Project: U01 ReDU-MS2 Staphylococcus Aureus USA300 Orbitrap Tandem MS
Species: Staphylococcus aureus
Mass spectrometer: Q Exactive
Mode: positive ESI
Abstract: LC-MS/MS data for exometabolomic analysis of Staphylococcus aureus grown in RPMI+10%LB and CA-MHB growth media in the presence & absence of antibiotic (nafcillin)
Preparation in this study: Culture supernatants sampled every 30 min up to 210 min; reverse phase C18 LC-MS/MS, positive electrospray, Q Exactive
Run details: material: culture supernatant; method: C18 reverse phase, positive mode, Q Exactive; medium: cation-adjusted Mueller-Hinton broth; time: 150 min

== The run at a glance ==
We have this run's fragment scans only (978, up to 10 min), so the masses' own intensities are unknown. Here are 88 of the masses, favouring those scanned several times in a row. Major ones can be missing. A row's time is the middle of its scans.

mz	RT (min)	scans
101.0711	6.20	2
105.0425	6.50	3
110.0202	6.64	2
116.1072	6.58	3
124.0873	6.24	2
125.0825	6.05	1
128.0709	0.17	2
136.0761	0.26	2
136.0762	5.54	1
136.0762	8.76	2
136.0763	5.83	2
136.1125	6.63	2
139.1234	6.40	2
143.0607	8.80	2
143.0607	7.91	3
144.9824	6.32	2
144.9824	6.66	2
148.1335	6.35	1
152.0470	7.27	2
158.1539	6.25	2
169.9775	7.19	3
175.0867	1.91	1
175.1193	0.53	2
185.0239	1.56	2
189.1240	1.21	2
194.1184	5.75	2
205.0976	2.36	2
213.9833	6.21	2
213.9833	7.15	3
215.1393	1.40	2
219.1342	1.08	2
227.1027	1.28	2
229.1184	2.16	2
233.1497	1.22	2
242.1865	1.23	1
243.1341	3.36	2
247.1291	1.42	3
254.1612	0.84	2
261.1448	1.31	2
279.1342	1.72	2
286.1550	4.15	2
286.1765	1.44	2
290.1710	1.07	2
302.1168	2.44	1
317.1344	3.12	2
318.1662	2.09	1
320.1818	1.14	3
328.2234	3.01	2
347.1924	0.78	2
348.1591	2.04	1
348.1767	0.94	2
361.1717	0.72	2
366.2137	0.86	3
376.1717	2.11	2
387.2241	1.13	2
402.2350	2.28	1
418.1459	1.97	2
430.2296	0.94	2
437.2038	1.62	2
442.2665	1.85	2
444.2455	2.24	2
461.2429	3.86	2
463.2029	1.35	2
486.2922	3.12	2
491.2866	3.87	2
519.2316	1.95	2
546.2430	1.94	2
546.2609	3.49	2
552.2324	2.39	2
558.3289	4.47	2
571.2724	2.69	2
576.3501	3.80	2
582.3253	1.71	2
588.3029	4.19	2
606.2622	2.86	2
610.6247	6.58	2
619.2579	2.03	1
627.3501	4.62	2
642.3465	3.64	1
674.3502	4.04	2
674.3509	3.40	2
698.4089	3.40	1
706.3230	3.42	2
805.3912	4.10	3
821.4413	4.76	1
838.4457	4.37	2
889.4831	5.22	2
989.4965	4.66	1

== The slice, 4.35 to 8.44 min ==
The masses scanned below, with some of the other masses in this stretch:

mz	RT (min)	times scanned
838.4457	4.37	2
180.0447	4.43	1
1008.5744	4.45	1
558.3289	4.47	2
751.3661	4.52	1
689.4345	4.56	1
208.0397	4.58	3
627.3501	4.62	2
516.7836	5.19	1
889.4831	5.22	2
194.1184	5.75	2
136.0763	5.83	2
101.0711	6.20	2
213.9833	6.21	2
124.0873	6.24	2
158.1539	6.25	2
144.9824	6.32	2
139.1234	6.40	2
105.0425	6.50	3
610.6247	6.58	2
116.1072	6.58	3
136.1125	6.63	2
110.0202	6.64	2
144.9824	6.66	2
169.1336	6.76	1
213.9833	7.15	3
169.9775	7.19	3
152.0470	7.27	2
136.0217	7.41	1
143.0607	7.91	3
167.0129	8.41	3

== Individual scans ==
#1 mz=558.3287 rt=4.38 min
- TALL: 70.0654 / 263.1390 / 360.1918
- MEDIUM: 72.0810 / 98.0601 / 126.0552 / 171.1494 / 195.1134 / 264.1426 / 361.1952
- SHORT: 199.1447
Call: Likely CC(C)C(N)C(=O)NC(C(=O)N1CCCC1C(=O)N1CCCC1C(=O)NC(Cc1ccccc1)C(=O)O)C(C)C or a close isomer (C29H43N5O6, [M+H]+).
Peaks: 70.0654 C4H8N+; 72.0810 C4H10N+; 98.0601 C5H8NO+; 126.0552 C6H8NO2+; 171.1494 C9H19N2O+; 195.1134 C10H15N2O2+; 199.1447 C10H19N2O2+; 263.1390 C14H19N2O3+; 360.1918 C19H26N3O4+ (C10H18N2O2 lost)

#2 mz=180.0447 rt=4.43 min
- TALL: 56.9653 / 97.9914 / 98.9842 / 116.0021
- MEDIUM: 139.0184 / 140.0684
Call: Reads as calcium adduct ion (CaC6H10N3O+).

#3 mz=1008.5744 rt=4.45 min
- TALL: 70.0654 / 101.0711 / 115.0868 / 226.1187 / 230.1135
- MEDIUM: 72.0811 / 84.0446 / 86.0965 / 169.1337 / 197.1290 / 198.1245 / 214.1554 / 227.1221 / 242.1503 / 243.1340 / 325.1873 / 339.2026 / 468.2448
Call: Ion formula probably C46H78N11O14+.
Peaks: 70.0654 C4H8N+; 72.0811 C4H10N+; 84.0446 C4H6NO+; 86.0965 C5H12N+; 101.0711 C4H9N2O+; 115.0868 C5H11N2O+; 169.1337 C9H17N2O+; 197.1290 C10H17N2O2+; 198.1245 C9H16N3O2+; 214.1554 C10H20N3O2+; 226.1187 C10H16N3O3+; 230.1135 C9H16N3O4+; 242.1503 C11H20N3O3+; 243.1340 C11H19N2O4+

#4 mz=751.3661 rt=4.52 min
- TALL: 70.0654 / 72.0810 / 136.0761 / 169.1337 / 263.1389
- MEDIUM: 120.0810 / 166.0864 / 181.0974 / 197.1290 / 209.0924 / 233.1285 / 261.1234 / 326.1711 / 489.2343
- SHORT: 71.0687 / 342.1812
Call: Tentatively CC(C)C(NC(=O)C1CCCN1C(=O)C(N)Cc1ccc(O)cc1)C(=O)NC(CCC(=O)O)C(=O)N1CCCC1C(=O)NC(Cc1ccccc1)C(=O)O or a related isomer (C38H50N6O10, [M+H]+). Likely class: Carboxylic acids and derivatives.
Peaks: 70.0654 C4H8N+; 72.0810 C4H10N+; 120.0810 C8H10N+; 136.0761 C8H10NO+; 166.0864 C9H12NO2+; 169.1337 C9H17N2O+; 181.0974 C9H13N2O2+; 197.1290 C10H17N2O2+; 209.0924 C10H13N2O3+; 233.1285 C13H17N2O2+; 261.1234 C14H17N2O3+; 263.1389 C14H19N2O3+; 326.1711 C15H24N3O5+; 342.1812 C19H24N3O3+; 489.2343 C24H33N4O7+

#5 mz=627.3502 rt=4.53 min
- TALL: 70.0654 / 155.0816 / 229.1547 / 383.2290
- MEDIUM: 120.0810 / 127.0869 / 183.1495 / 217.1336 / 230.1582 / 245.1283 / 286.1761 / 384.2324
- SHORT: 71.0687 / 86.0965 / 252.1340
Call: Likely Isoleucine, L-prolyl-phenylalanyl-prolylglycyl-prolyl-, CCC(C)C(NC(=O)C1CCCN1C(=O)CNC(=O)C1CCCN1C(=O)C(Cc1ccccc1)NC(=O)C1CCCN1)C(=O)O or a close isomer (C32H46N6O7, [M+H]+). Likely class: Polypeptides.
Peaks: 70.0654 C4H8N+; 86.0965 C5H12N+; 120.0810 C8H10N+; 127.0869 C6H11N2O+; 155.0816 C7H11N2O2+; 183.1495 C10H19N2O+; 217.1336 C13H17N2O+; 229.1547 C11H21N2O3+; 245.1283 C14H17N2O2+; 252.1340 C12H18N3O3+; 286.1761 C13H24N3O4+; 383.2290 C18H31N4O5+

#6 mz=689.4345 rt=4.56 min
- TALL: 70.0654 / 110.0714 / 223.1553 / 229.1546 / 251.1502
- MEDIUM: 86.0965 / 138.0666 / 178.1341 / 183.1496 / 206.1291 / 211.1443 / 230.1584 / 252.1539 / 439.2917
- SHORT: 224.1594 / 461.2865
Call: Tentatively CC(C)CC(NC(=O)C1CCCN1C(=O)C(CC(C)C)NC(=O)C1CCCN1C(=O)C(CC(C)C)NC(=O)C(N)Cc1cnc[nH]1)C(=O)O or a related isomer (C34H56N8O7, [M+H]+).
Possible structures for C34H56N8O7 [M+H]+ (probability): CC(C)CC(NC(=O)C1CCCN1C(=O)C(CC(C)C)NC(=O)C1CCCN1C(=O)C(CC(C)C)NC(=O)C(N)Cc1cnc[nH]1)C(=O)O, p=0.31; CC(C)CC(N)C(=O)NC(Cc1cnc[nH]1)C(=O)NC(CC(C)C)C(=O)N1CCCC1C(=O)NC(CC(C)C)C(=O)N1CCCC1C(=O)O, p=0.04; none of these, p=0.65
Peaks: 70.0654 C4H8N+; 86.0965 C5H12N+; 110.0714 C5H8N3+; 138.0666 C6H8N3O+; 178.1341 C10H16N3+; 183.1496 C10H19N2O+; 206.1291 C11H16N3O+; 211.1443 C11H19N2O2+; 229.1546 C11H21N2O3+; 439.2917 C22H39N4O5+; 461.2865 C23H37N6O4+

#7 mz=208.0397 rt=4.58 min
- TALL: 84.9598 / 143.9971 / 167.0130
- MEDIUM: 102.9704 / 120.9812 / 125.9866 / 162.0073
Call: Reads as calcium adduct ion (CaC7H10N3O2+).

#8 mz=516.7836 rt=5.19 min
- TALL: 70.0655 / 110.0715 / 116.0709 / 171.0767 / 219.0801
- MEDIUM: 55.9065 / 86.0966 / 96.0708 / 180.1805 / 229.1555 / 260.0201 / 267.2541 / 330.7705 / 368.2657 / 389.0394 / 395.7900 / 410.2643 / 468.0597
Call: Fragments with one fitting formula: 171.0767 C7H11N2O3+, 116.0709 C5H10NO2+, 110.0715 C5H8N3+, 86.0966 C5H12N+, 70.0655 C4H8N+. Often a marker: 110.0715 (histidine immonium), 70.0655 (proline immonium); isomers are possible.

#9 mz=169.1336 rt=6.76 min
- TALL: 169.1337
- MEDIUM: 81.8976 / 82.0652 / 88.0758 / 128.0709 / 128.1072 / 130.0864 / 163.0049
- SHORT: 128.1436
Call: Ion C9H17N2O+, likely [M+H]+ of C9H16N2O; structure open.

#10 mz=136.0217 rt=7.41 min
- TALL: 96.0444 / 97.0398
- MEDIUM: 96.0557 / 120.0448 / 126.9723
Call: Not annotated.

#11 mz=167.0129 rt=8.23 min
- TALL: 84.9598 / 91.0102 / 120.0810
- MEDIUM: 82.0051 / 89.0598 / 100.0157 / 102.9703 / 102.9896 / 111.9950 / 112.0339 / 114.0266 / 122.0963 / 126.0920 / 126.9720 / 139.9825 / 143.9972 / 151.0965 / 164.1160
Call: Unassigned.

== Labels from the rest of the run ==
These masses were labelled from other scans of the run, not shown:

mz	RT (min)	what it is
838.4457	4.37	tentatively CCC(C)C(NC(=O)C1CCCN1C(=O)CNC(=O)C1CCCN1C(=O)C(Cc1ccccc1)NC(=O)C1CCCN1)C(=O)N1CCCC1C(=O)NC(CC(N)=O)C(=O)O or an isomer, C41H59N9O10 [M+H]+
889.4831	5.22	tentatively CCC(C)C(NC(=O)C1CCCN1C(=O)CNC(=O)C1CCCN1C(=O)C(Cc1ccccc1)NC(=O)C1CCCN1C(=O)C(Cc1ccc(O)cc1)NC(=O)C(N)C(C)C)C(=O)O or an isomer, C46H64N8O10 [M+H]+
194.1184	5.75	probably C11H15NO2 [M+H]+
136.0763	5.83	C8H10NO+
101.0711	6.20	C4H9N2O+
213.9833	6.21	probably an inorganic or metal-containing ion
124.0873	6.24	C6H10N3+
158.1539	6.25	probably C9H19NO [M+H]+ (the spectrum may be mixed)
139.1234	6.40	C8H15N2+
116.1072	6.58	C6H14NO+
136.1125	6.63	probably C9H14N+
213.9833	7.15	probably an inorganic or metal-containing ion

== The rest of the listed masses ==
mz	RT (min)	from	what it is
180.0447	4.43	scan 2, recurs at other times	probably a calcium adduct ion (perhaps background, or a peak's tail)
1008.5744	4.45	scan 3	tentatively C46H78N11O14+
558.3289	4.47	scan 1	likely CC(C)C(N)C(=O)NC(C(=O)N1CCCC1C(=O)N1CCCC1C(=O)NC(Cc1ccccc1)C(=O)O)C(C)C or an isomer, C29H43N5O6 [M+H]+
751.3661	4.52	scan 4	tentatively CC(C)C(NC(=O)C1CCCN1C(=O)C(N)Cc1ccc(O)cc1)C(=O)NC(CCC(=O)O)C(=O)N1CCCC1C(=O)NC(Cc1ccccc1)C(=O)O or an isomer, C38H50N6O10 [M+H]+
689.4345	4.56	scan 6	tentatively CC(C)CC(NC(=O)C1CCCN1C(=O)C(CC(C)C)NC(=O)C1CCCN1C(=O)C(CC(C)C)NC(=O)C(N)Cc1cnc[nH]1)C(=O)O or an isomer, C34H56N8O7 [M+H]+
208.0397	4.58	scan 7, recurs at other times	probably a calcium adduct ion (perhaps background, or a peak's tail)
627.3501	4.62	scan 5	likely Isoleucine, L-prolyl-phenylalanyl-prolylglycyl-prolyl- or an isomer, C32H46N6O7 [M+H]+
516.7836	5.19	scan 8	not assigned
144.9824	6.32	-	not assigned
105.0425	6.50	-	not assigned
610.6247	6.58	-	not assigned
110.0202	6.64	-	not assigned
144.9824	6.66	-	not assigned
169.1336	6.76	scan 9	probably C9H16N2O [M+H]+
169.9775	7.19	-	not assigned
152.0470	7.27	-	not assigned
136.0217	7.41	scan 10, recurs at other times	not assigned (perhaps background, or a peak's tail)
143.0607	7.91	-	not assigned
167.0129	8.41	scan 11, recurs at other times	not assigned (perhaps background, or a peak's tail)